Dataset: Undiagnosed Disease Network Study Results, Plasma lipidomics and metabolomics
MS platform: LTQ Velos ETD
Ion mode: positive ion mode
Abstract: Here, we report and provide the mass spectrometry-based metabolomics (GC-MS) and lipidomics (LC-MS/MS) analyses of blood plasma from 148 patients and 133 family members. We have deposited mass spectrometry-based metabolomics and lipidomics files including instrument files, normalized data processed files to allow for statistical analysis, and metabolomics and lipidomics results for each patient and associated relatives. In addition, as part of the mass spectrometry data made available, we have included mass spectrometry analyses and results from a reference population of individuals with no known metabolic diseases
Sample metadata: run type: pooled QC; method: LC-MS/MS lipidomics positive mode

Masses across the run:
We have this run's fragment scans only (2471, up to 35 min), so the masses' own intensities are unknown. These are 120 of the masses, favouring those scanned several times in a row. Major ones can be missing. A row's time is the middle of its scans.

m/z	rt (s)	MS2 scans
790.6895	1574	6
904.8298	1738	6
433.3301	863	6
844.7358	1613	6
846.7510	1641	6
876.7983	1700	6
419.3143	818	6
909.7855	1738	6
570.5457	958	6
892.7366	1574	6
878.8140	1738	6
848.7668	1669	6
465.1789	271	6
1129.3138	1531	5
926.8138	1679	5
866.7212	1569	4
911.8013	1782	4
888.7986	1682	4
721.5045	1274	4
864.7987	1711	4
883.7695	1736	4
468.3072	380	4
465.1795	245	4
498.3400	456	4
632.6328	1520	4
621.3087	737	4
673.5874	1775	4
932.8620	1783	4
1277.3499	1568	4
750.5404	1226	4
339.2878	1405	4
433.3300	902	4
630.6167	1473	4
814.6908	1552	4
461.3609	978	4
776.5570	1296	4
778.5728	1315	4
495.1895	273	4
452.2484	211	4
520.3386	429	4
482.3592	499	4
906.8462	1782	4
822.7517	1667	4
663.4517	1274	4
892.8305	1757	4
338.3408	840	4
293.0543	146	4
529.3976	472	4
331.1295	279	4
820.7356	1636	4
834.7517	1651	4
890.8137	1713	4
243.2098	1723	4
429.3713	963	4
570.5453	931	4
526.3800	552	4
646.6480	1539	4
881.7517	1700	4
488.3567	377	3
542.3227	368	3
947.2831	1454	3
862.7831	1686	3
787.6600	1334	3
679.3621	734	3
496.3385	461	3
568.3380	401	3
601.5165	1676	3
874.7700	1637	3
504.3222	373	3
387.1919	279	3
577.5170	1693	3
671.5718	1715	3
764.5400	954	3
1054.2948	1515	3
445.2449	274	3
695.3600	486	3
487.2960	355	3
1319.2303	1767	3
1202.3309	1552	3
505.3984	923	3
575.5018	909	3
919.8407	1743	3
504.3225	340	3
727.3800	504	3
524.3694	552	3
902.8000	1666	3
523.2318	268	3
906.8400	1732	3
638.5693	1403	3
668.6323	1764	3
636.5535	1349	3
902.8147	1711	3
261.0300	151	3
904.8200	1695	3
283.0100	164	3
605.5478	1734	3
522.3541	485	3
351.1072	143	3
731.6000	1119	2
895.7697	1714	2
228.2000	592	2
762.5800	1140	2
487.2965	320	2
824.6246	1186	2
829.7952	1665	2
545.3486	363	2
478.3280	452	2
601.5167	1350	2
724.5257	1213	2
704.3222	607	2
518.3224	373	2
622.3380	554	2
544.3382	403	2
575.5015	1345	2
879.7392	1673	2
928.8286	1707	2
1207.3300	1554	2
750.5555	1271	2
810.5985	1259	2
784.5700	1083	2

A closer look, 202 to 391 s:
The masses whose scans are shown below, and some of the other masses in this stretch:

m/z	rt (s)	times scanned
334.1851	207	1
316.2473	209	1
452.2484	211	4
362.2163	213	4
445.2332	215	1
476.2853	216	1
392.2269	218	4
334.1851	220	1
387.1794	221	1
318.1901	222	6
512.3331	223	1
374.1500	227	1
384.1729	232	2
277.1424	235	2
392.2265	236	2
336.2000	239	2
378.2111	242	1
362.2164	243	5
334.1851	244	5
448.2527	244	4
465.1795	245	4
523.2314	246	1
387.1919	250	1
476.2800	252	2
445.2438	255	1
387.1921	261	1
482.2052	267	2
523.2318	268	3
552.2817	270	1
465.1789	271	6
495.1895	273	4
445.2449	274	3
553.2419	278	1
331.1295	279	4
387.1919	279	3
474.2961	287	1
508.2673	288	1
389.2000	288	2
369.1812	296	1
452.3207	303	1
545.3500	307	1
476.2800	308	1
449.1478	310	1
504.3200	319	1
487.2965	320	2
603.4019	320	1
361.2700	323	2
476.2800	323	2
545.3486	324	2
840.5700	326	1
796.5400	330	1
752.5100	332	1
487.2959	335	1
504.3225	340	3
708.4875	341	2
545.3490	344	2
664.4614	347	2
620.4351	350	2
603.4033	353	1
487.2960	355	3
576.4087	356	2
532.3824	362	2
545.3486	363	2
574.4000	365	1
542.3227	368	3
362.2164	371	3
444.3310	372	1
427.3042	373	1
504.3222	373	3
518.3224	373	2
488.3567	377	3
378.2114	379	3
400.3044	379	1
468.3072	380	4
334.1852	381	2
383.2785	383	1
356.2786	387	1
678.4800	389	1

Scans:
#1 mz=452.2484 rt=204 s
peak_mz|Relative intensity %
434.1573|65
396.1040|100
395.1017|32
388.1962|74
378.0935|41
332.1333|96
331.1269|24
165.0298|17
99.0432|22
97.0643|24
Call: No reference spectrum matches. No confident formula. Fragments with one fitting formula: 97.0643 C6H9O+.

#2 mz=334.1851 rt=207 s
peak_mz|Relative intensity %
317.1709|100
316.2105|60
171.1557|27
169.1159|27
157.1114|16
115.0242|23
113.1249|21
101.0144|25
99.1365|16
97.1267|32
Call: Composition C15H28NO7+; not identified further. A better scan would help confirm this. Some main peaks are unassigned, so the spectrum may be mixed.

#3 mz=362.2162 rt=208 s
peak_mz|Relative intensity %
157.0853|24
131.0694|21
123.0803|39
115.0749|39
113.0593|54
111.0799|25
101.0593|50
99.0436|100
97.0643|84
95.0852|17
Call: Ion C17H32NO7+, likely [M+NH4]+ of C17H28O7; structure open.

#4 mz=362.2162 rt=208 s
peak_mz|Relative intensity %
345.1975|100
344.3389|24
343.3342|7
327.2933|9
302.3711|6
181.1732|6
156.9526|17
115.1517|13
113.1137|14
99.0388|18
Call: Composition C17H32NO7+; not identified further. A better scan would help confirm this. Some main peaks are unassigned, so the spectrum may be mixed.

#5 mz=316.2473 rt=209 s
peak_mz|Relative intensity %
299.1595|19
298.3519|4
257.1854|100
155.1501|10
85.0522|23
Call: Composition C17H34NO4+; not identified further. A better scan would help confirm this.

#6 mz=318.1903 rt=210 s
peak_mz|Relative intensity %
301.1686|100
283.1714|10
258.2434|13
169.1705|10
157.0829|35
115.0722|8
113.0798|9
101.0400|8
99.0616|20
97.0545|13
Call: Composition C15H28NO6+; not identified further. A better scan would help confirm this. Some main peaks are unassigned, so the spectrum may be mixed.

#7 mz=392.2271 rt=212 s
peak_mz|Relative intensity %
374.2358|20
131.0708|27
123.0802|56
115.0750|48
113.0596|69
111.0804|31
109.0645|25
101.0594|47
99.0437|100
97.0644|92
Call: Tentative composition C18H34NO8+.

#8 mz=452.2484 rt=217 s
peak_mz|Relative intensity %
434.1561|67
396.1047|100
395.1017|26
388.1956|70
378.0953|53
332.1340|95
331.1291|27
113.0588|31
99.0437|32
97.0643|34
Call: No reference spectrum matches. No confident formula. Fragments with one fitting formula: 99.0437 C5H7O2+, 97.0643 C6H9O+.

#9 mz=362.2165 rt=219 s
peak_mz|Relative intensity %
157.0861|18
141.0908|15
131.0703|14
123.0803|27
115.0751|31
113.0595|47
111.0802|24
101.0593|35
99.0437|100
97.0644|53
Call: Ion C17H32NO7+, likely [M+NH4]+ of C17H28O7; structure open.

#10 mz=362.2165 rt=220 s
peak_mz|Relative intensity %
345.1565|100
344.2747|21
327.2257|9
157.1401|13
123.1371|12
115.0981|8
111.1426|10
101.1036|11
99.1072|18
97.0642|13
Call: Composition C17H32NO7+; not identified further. A better scan would help confirm this. Some main peaks are unassigned, so the spectrum may be mixed.

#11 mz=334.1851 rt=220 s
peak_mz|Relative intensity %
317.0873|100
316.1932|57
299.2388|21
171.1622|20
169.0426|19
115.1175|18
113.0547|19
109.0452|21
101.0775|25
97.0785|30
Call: Composition C15H28NO7+; not identified further. A better scan would help confirm this. Some main peaks are unassigned, so the spectrum may be mixed.

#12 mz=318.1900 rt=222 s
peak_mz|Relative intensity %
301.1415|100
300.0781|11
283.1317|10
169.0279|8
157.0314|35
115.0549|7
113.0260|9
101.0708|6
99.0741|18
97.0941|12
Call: Tentative composition C15H28NO6+. A better scan would help confirm this. Some main peaks are unassigned, so the spectrum may be mixed.

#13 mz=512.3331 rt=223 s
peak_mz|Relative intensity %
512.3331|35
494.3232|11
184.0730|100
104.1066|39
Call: Tentatively the lipid LPC 16:0;O (C24H50NO8P, [M+H]+).

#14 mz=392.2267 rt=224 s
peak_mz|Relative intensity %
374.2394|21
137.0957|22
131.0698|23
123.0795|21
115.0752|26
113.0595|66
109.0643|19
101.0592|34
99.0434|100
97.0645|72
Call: Tentative composition C18H34NO8+.

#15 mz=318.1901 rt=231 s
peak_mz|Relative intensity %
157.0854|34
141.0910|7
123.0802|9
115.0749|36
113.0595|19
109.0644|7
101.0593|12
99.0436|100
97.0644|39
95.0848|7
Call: Ion C15H28NO6+, likely [M+NH4]+ of C15H24O6; structure open.
Structure candidates for C15H24O6 [M+NH4]+, most likely first: CC=COC1C(C2COC(C)(C)O2)OC2OC(C)(C)OC21: 11%; something else: 89%

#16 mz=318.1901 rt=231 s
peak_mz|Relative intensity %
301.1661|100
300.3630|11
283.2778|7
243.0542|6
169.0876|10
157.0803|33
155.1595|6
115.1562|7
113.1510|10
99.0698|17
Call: Tentative composition C15H28NO6+. A better scan would help confirm this.

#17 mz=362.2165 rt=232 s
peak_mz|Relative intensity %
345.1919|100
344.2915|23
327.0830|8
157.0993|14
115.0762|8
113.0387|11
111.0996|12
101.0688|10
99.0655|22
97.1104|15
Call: Composition C17H32NO7+; not identified further. A better scan would help confirm this.

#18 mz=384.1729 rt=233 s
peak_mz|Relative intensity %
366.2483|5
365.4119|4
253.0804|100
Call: Tentatively Quetiapine, OCCOCCN1CCN(C2=Nc3ccccc3Sc3ccccc32)CC1 (C21H25N3O2S, [M+H]+).

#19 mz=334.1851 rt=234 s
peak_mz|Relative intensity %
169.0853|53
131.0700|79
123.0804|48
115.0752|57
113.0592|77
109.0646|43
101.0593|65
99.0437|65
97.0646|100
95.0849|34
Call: Ion C15H28NO7+, likely [M+NH4]+ of C15H24O7; structure open. A better scan would help confirm this.

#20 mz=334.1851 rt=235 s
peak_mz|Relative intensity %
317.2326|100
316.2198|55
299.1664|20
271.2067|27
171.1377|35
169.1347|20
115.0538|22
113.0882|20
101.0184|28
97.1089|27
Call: Composition C15H28NO7+; not identified further. A better scan would help confirm this. Some main peaks are unassigned, so the spectrum may be mixed.

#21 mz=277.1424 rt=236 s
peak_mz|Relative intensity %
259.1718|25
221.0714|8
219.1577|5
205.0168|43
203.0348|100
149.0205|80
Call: Tentative composition C16H21O4+. A better scan would help confirm this. Some main peaks are unassigned, so the spectrum may be mixed.

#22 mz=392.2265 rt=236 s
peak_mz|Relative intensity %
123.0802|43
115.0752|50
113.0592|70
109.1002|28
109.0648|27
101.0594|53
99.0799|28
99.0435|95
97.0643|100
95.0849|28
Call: Tentative composition C18H34NO8+.

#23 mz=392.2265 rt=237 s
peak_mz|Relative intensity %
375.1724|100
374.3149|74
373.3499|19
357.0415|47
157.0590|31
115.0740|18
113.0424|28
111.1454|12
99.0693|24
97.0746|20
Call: Tentative composition C18H34NO8+. A better scan would help confirm this.

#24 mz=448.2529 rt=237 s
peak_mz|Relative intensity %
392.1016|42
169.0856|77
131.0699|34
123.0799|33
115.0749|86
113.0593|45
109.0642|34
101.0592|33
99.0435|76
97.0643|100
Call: Tentative composition C21H38NO9+.

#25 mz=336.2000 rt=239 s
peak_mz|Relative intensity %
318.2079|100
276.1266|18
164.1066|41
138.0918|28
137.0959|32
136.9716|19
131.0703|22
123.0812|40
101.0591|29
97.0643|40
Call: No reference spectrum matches. No confident formula. Fragments with one fitting formula: 164.1066 C10H14NO+, 137.0959 C9H13O+, 131.0703 C6H11O3+, 101.0591 C5H9O2+, 97.0643 C6H9O+.

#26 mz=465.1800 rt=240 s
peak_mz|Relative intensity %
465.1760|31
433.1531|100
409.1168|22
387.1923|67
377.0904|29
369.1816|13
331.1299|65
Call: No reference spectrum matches. Candidate ion formulas, none certain: C20H35O8P2+ 0.30.

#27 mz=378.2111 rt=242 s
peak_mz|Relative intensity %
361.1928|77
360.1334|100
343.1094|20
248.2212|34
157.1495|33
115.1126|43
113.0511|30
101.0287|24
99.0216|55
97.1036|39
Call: Tentative composition C17H32NO8+. A better scan would help confirm this.

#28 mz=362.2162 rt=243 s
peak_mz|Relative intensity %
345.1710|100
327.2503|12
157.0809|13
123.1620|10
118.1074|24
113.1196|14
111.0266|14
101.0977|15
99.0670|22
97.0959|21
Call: Composition C17H32NO7+; not identified further. A better scan would help confirm this.

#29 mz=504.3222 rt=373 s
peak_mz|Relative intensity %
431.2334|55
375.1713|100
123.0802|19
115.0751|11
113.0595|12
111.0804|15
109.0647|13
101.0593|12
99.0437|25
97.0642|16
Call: Tentative composition C29H47NO4P+.
Structure candidates for C29H43O4P [M+NH4]+, most likely first: CC(C)(C)c1cc2c(c(C(C)(C)C)c1)OP(=O)(O)Oc1c(cc(C(C)(C)C)cc1C(C)(C)C)C2: 47%; something else: 53%

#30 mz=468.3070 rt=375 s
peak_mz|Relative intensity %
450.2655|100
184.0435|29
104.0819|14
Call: Composition C22H47NO7P+; not identified further. A better scan would help confirm this. Some main peaks are unassigned, so the spectrum may be mixed.

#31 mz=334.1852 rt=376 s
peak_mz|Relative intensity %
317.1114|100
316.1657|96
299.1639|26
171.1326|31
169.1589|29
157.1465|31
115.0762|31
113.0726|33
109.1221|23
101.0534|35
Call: Composition C15H28NO7+; not identified further. A better scan would help confirm this.

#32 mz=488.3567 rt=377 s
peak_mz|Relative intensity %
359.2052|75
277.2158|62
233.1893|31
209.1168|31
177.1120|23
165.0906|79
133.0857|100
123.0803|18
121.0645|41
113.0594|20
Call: Tentatively CC(C)(C)CC(C)(C)c1ccc(OCCOCCOCCOCCOCCOCCO)cc1 (C26H46O7, [M+NH4]+).
Structure candidates for C26H46O7 [M+NH4]+, most likely first: CC(C)(C)CC(C)(C)c1ccc(OCCOCCOCCOCCOCCOCCO)cc1: 70%; something else: 30%

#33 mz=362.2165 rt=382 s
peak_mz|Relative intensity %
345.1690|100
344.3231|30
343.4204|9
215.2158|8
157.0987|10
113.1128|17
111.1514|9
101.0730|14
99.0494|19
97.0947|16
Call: Composition C17H32NO7+; not identified further. A better scan would help confirm this.

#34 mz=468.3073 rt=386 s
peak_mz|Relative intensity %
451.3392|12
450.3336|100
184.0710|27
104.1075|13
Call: Composition C22H47NO7P+; not identified further. A better scan would help confirm this. Some main peaks are unassigned, so the spectrum may be mixed.

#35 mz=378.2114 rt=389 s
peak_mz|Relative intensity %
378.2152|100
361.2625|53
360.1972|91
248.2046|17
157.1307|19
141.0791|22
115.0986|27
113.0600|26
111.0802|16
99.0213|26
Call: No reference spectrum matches. No confident formula. Fragments with one fitting formula: 113.0600 C6H9O2+, 111.0802 C7H11O+.

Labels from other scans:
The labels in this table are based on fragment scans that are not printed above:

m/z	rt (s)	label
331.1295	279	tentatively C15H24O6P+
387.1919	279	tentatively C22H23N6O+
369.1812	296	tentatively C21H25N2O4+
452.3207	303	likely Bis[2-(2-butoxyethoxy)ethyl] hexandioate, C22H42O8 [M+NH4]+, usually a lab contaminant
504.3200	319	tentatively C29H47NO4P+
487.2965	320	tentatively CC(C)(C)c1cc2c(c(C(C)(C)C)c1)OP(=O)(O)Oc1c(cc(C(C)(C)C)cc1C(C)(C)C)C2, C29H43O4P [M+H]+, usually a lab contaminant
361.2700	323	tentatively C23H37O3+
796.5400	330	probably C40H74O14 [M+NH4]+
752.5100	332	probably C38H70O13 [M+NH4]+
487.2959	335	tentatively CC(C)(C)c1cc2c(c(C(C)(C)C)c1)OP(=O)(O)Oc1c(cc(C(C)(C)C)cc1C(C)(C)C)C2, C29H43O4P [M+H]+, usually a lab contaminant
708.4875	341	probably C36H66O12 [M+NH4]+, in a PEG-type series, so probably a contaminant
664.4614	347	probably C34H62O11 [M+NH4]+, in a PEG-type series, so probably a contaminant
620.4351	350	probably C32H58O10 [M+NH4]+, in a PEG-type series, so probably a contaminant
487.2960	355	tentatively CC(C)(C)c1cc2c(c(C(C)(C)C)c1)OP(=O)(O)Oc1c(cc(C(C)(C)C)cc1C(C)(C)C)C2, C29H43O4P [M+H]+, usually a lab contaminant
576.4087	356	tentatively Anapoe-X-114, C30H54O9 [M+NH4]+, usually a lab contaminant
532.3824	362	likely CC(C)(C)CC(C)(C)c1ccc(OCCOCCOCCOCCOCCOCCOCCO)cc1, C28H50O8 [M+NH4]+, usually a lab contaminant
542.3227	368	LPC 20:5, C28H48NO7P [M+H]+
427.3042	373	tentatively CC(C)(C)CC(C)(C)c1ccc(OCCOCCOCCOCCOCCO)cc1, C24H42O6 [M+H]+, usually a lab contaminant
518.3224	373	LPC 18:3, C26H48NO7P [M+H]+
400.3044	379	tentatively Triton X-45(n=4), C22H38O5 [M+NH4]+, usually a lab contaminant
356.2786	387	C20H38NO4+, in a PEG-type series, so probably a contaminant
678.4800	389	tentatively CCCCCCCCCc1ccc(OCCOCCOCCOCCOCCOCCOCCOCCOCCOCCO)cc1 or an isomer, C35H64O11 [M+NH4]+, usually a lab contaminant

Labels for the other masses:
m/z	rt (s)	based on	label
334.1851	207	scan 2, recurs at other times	probably C15H28NO7+ (the spectrum may be mixed) (perhaps background, or a peak's tail)
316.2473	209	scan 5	probably C17H34NO4+
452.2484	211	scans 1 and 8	unknown
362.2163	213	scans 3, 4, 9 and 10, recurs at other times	probably C17H28O7 [M+NH4]+ (perhaps background, or a peak's tail)
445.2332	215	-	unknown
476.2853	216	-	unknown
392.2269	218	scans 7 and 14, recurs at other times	tentatively C18H34NO8+ (perhaps background, or a peak's tail)
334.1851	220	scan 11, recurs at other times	probably C15H28NO7+ (the spectrum may be mixed) (perhaps background, or a peak's tail)
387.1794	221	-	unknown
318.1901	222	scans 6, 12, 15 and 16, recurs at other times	probably C15H24O6 [M+NH4]+ (perhaps background, or a peak's tail)
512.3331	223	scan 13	tentatively LPC 16:0;O, C24H50NO8P [M+H]+
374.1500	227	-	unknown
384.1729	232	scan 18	tentatively Quetiapine, C21H25N3O2S [M+H]+
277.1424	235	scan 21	tentatively C16H21O4+ (the spectrum may be mixed)
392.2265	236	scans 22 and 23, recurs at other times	tentatively C18H34NO8+ (perhaps background, or a peak's tail)
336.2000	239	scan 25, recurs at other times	unknown (perhaps background, or a peak's tail)
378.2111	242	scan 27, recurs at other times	tentatively C17H32NO8+ (perhaps background, or a peak's tail)
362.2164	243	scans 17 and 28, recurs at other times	probably C17H32NO7+ (perhaps background, or a peak's tail)
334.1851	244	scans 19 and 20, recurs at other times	probably C15H24O7 [M+NH4]+ (perhaps background, or a peak's tail)
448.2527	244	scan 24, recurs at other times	tentatively C21H38NO9+ (perhaps background, or a peak's tail)
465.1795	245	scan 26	unknown
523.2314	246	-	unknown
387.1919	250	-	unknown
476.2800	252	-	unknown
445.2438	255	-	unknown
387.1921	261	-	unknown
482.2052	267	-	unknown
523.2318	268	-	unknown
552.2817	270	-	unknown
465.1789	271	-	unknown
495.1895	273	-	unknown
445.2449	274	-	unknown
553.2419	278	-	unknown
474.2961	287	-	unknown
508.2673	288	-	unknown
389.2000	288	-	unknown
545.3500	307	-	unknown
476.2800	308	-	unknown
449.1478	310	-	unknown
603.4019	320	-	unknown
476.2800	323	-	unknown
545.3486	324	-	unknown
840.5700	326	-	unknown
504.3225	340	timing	probably [M+NH4]+ of the molecule that gives 487.2959 (C29H43O4P), usually a lab contaminant
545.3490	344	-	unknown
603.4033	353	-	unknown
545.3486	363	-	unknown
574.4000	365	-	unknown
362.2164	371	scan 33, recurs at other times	probably C17H32NO7+ (perhaps background, or a peak's tail)
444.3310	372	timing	probably [M+NH4]+ of the molecule that gives 427.3042 (tentatively CC(C)(C)CC(C)(C)c1ccc(OCCOCCOCCOCCOCCO)cc1), usually a lab contaminant
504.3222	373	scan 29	tentatively C29H47NO4P+
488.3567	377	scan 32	tentatively CC(C)(C)CC(C)(C)c1ccc(OCCOCCOCCOCCOCCOCCO)cc1, C26H46O7 [M+NH4]+, usually a lab contaminant
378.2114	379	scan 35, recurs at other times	unknown (perhaps background, or a peak's tail)
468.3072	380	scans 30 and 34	probably C22H47NO7P+ (the spectrum may be mixed)
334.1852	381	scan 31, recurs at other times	probably C15H28NO7+ (perhaps background, or a peak's tail)
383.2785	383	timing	probably [M+H]+ of the molecule that gives 400.3044 (tentatively Triton X-45(n=4)), usually a lab contaminant

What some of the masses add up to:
- At 335 s, 2 masses probably come from one molecule, tentatively CC(C)(C)c1cc2c(c(C(C)(C)C)c1)OP(=O)(O)Oc1c(cc(C(C)(C)C)cc1C(C)(C)C)C2 (C29H43O4P), usually a lab contaminant: 487.2959 [M+H]+ and 504.3225 [M+NH4]+.
- At 373 s, 2 masses probably come from one molecule, tentatively CC(C)(C)CC(C)(C)c1ccc(OCCOCCOCCOCCOCCO)cc1 (C24H42O6), usually a lab contaminant: 427.3042 [M+H]+ and 444.3310 [M+NH4]+.
- At 379 s, 2 masses probably come from one molecule, tentatively Triton X-45(n=4) (C22H38O5), usually a lab contaminant: 400.3044 [M+NH4]+ and 383.2785 [M+H]+.